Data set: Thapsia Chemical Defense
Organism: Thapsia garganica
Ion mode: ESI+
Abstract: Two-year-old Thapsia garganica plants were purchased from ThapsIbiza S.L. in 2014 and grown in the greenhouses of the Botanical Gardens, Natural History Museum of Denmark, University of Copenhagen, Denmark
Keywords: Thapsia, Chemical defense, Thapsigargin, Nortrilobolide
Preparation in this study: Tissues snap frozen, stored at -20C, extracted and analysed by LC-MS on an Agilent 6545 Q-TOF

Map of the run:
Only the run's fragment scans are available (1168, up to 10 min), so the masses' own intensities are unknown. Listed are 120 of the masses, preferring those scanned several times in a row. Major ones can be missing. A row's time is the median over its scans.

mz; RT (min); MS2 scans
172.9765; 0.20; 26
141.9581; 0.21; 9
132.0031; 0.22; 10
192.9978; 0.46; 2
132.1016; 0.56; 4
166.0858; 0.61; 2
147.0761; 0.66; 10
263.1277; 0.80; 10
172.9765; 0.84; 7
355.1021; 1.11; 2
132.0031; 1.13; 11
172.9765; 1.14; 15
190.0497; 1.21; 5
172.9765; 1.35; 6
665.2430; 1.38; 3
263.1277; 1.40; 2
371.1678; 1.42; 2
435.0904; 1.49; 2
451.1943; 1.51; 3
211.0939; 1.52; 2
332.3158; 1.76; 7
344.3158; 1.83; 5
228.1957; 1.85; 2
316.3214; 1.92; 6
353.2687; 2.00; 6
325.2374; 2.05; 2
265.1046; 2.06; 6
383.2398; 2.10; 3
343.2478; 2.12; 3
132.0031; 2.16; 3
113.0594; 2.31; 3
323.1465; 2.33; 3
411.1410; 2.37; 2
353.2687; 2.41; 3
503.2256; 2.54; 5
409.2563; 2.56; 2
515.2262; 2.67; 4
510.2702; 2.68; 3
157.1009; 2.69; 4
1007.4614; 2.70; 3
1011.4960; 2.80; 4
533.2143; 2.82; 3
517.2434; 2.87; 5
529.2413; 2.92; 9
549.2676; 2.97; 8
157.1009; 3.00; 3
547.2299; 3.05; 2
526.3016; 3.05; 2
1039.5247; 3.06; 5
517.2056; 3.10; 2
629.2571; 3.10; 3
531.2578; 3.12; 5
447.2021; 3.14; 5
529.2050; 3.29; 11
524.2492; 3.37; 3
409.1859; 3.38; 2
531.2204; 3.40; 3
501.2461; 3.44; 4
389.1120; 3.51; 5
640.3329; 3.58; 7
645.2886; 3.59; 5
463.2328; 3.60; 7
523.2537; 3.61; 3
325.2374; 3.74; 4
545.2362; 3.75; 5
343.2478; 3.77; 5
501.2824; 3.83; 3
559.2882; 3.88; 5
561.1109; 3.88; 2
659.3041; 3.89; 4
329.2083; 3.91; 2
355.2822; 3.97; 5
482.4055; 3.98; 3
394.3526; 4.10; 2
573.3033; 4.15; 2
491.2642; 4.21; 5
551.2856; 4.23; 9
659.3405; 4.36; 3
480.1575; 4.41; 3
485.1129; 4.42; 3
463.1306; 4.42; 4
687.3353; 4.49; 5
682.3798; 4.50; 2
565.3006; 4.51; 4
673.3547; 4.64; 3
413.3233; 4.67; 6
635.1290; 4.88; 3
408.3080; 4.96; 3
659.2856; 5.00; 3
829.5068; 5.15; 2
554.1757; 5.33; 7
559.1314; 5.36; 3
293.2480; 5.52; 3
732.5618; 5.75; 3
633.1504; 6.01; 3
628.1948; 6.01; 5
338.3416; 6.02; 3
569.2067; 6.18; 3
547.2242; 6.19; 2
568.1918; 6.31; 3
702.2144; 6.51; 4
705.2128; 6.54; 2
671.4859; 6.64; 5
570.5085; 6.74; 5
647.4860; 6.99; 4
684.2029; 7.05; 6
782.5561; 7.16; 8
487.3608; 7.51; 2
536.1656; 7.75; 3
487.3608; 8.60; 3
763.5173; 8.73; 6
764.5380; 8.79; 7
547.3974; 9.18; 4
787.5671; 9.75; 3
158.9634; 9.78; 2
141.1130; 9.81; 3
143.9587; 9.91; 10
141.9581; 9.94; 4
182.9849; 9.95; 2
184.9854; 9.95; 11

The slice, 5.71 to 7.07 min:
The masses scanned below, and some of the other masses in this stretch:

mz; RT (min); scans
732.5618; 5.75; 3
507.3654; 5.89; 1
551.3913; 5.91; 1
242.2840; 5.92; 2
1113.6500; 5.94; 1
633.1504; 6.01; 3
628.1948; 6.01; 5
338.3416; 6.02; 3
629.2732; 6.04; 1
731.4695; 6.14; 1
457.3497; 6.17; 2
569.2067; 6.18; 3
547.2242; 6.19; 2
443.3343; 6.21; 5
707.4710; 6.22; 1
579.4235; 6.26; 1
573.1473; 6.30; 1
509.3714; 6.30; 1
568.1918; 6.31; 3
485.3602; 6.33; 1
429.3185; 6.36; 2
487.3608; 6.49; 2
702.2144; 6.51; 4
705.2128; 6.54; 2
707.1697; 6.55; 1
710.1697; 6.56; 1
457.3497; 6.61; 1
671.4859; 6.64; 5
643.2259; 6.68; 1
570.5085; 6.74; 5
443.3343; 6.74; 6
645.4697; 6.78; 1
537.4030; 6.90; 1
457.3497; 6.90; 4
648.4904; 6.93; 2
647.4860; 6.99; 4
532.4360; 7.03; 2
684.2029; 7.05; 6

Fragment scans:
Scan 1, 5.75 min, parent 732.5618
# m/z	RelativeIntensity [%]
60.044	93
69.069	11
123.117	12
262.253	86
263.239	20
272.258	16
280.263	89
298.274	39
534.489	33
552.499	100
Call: Assigned ions: 552.499 C34H66NO4+, 534.489 C34H64NO3+, 298.274 C18H36NO2+, 280.263 C18H34NO+, 262.253 C18H32N+, 60.044 C2H6NO+. C40H78NO10+; most likely C40H77NO10 as [M+H]+. No structure assigned.

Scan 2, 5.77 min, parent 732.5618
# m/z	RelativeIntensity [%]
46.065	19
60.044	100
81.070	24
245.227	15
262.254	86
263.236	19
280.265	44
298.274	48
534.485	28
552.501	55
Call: Peaks explained: 552.501 C34H66NO4+, 262.254 C18H32N+, 60.044 C2H6NO+. C40H78NO10+; most likely C40H77NO10 as [M+H]+. No structure assigned.

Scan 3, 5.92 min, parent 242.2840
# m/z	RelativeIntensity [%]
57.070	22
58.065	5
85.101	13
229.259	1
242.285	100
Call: Fragments: 85.101 C6H13+, 58.065 C3H8N+, 57.070 C4H9+. The ion is C16H36N+.

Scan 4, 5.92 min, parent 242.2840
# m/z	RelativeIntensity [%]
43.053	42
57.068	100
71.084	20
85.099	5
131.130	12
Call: The ion is C16H36N+. A better scan would help confirm this. Some main peaks are unassigned, so the spectrum may be mixed.

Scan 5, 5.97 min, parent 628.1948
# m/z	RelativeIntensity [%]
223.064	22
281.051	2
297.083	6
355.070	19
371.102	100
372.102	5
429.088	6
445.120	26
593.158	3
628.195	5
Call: Reads as siloxane background ion.

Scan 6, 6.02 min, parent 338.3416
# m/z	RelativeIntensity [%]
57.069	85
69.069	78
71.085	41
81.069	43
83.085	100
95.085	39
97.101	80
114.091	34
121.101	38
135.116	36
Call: Assigned product ions: 97.101 C7H13+, 83.085 C6H11+, 81.069 C6H9+, 71.085 C5H11+, 69.069 C5H9+, 57.069 C4H9+. C22H44NO+; most likely C22H43NO as [M+H]+. No structure assigned.

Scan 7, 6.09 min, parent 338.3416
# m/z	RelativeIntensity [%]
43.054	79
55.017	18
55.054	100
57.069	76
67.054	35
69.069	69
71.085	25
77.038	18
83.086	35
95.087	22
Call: The ion is C22H44NO+.

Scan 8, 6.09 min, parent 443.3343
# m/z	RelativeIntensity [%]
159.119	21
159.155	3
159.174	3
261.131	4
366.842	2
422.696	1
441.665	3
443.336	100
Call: Ion formula probably C23H48NaO6+. A better scan would help confirm this.

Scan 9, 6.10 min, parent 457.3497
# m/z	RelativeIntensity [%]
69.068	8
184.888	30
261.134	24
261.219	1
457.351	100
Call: Ion formula probably C24H50NaO6+.

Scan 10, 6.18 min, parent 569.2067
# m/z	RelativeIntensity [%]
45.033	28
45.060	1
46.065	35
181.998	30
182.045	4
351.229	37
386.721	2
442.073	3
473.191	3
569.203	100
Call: [M+H]+ of C30H33ClN2O7; best candidate, uncertain: CCC(=O)c1ccc(Cl)cc1-c1cc(=O)n(C(CCOC(C)(C)C)C(=O)Nc2ccc(C(=O)O)cc2)cc1OC. A better scan would help confirm this.
Chance of each structure for C30H33ClN2O7 [M+H]+:
- CCC(=O)c1ccc(Cl)cc1-c1cc(=O)n(C(CCOC(C)(C)C)C(=O)Nc2ccc(C(=O)O)cc2)cc1OC: 0.65
- other: 0.35

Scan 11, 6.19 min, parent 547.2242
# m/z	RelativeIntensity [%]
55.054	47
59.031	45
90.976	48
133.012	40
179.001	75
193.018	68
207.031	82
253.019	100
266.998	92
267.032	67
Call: Reads as siloxane background ion. A better scan would help confirm this.

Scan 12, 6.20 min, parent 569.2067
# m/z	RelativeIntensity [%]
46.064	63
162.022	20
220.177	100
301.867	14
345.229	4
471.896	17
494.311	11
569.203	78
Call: [M+H]+ of C30H33ClN2O7; best candidate, uncertain: CCC(=O)c1ccc(Cl)cc1-c1cc(=O)n(C(CCOC(C)(C)C)C(=O)Nc2ccc(C(=O)O)cc2)cc1OC. A better scan would help confirm this.
Chance of each structure for C30H33ClN2O7 [M+H]+:
- CCC(=O)c1ccc(Cl)cc1-c1cc(=O)n(C(CCOC(C)(C)C)C(=O)Nc2ccc(C(=O)O)cc2)cc1OC: 0.64
- other: 0.36

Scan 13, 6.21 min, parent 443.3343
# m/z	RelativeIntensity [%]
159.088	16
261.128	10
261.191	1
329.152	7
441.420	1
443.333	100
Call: Ion formula probably C23H48NaO6+. A better scan would help confirm this.

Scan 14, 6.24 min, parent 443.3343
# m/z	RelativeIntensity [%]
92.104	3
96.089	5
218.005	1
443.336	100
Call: Ion formula probably C23H48NaO6+. A better scan would help confirm this.

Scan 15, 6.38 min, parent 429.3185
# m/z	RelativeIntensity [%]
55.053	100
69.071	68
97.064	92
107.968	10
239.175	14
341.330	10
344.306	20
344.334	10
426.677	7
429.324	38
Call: Ion formula probably C22H46NaO6+. A better scan would help confirm this.

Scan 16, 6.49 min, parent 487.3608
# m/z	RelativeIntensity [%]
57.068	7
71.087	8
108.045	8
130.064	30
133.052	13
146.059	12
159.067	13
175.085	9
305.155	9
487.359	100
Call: Ion formula probably C25H52NaO7+. A better scan would help confirm this.

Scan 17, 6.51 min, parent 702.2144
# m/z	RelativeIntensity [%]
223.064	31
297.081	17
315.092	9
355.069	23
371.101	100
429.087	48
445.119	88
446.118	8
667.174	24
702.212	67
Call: Reads as siloxane background ion. A better scan would help confirm this.

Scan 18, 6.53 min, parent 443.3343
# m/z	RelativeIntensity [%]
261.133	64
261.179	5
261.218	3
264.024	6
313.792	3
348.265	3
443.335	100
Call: Ion formula probably C23H48NaO6+. A better scan would help confirm this.

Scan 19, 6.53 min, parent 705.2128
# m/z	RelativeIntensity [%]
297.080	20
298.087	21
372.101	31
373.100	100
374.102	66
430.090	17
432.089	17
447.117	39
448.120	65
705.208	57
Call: Reads as siloxane background ion. A better scan would help confirm this.

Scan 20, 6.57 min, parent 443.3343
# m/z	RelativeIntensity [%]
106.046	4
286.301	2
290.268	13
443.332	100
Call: Ion formula probably C23H48NaO6+. A better scan would help confirm this.

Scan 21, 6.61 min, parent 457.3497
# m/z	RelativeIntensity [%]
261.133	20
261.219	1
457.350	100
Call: Ion formula probably C24H50NaO6+. A better scan would help confirm this.

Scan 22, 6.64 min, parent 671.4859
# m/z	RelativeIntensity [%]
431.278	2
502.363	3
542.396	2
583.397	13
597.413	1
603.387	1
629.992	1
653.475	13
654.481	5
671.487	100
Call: Neutral losses: H2O to 653.475. Assigned product ions: 653.475 C39H66NaO6+, 583.397 C34H56NaO6+. Ion formula probably C39H68NaO7+.

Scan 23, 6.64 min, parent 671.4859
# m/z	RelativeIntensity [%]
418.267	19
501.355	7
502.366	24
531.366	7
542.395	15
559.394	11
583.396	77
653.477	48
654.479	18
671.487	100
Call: Neutral losses: H2O to 653.477. Assigned product ions: 653.477 C39H66NaO6+, 583.396 C34H56NaO6+. Ion formula probably C39H68NaO7+.

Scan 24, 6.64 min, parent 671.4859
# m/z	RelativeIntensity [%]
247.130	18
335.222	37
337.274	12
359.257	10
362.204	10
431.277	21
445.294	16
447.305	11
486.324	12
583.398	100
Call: Ion formula probably C39H68NaO7+. A better scan would help confirm this.
Chance of each structure for C39H68O7 [M+Na]+:
- Uvaricin, CCCCCCCCCCC(OC(C)=O)C1CCC(C2CCC(C(O)CCCCCCCCCCCCC3=CC(C)OC3=O)O2)O1: 0.11
- other: 0.89

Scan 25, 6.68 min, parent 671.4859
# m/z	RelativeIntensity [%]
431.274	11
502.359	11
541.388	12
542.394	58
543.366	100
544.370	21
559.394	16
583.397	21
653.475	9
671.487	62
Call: Tentative formulas, best first: C36H67N2O9+, score 0.20. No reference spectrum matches.

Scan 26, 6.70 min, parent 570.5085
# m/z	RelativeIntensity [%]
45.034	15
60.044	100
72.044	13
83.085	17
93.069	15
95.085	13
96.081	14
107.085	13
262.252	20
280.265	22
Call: C34H68NO5+; most likely C34H67NO5 as [M+H]+. No structure assigned. A better scan would help confirm this.

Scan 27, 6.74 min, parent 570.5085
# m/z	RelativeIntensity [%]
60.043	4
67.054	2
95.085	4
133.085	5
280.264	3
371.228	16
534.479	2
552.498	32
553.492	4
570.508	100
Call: Neutral losses: H2O to 552.498. Tentatively the lipid Cer 34:1;O4 (C34H67NO5, [M+H]+). A better scan would help confirm this.

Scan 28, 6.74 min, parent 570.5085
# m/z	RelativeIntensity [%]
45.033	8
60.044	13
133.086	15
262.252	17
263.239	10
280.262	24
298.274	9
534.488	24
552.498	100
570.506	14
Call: Neutral losses: H2O to 552.498, 2 H2O to 534.488. Tentatively the lipid Cer 34:1;O4 (C34H67NO5, [M+H]+).

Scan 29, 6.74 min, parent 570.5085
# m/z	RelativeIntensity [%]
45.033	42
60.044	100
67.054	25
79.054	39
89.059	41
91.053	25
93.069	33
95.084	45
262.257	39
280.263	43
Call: Peaks explained: 280.263 C18H34NO+, 95.084 C7H11+, 93.069 C7H9+, 91.053 C7H7+, 79.054 C6H7+, 45.033 C2H5O+. Ion formula probably C34H68NO5+.

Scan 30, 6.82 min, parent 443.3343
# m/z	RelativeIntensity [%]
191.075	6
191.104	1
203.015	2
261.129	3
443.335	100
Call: The ion is C23H48NaO6+. A better scan would help confirm this.

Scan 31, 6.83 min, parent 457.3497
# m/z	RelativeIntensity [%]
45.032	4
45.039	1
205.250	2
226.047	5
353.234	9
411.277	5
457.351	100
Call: Ion formula probably C24H50NaO6+. A better scan would help confirm this.

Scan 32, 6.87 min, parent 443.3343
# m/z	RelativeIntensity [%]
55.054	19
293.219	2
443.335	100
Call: Ion formula probably C23H48NaO6+. A better scan would help confirm this.
Chance of each structure for C23H48O6 [M+Na]+:
- 2-[2-[2-[2-(2-tridecoxyethoxy)ethoxy]ethoxy]ethoxy]ethanol, CCCCCCCCCCCCCOCCOCCOCCOCCOCCO: 0.11
- CC(C)CCCCCCCCCCOCCOCCOCCOCCOCCO: 0.03
- other: 0.86

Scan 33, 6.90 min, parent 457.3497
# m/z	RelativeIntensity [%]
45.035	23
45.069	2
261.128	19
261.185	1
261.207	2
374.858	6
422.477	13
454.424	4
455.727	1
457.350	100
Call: Ion formula probably C24H50NaO6+. A better scan would help confirm this.

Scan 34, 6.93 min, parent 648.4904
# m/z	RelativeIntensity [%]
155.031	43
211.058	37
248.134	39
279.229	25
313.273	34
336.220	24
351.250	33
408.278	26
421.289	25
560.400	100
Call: Formula: undetermined. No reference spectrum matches.

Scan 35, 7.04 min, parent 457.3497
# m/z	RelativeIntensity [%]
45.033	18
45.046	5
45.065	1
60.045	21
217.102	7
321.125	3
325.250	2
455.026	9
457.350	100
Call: Ion formula probably C24H50NaO6+. A better scan would help confirm this.

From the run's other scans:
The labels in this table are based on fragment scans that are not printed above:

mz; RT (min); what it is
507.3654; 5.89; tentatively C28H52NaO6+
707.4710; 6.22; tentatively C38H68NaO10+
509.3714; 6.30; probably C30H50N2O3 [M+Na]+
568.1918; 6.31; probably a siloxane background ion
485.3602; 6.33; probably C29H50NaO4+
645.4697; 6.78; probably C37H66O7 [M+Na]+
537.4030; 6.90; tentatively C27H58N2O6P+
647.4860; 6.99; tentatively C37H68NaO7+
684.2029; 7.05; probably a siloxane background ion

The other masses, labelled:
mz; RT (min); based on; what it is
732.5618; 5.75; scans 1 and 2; probably C40H77NO10 [M+H]+
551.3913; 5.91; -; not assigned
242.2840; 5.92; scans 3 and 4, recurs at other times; C16H36N+ (perhaps background, or a peak's tail)
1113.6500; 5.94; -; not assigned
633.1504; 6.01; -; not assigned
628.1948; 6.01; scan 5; probably a siloxane background ion
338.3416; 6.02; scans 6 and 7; probably C22H43NO [M+H]+
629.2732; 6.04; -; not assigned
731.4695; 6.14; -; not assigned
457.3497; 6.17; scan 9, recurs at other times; tentatively C24H50NaO6+ (perhaps background, or a peak's tail)
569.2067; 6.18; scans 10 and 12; tentatively CCC(=O)c1ccc(Cl)cc1-c1cc(=O)n(C(CCOC(C)(C)C)C(=O)Nc2ccc(C(=O)O)cc2)cc1OC, C30H33ClN2O7 [M+H]+
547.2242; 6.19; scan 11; probably a siloxane background ion
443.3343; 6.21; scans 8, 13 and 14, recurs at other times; tentatively C23H48NaO6+ (perhaps background, or a peak's tail)
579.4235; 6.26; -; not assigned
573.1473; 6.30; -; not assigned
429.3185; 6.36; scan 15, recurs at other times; tentatively C22H46NaO6+ (perhaps background, or a peak's tail)
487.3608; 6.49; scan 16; tentatively C25H52NaO7+
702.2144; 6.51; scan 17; probably a siloxane background ion
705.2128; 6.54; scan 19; probably a siloxane background ion
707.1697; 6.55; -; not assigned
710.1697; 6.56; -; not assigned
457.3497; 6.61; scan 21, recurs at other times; tentatively C24H50NaO6+ (perhaps background, or a peak's tail)
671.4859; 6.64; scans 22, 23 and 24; tentatively C39H68NaO7+
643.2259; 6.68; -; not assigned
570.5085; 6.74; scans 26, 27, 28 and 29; tentatively Cer 34:1;O4, C34H67NO5 [M+H]+
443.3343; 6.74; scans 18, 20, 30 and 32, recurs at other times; tentatively C23H48NaO6+ (perhaps background, or a peak's tail)
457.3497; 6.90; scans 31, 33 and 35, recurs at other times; tentatively C24H50NaO6+ (perhaps background, or a peak's tail)
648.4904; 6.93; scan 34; not assigned
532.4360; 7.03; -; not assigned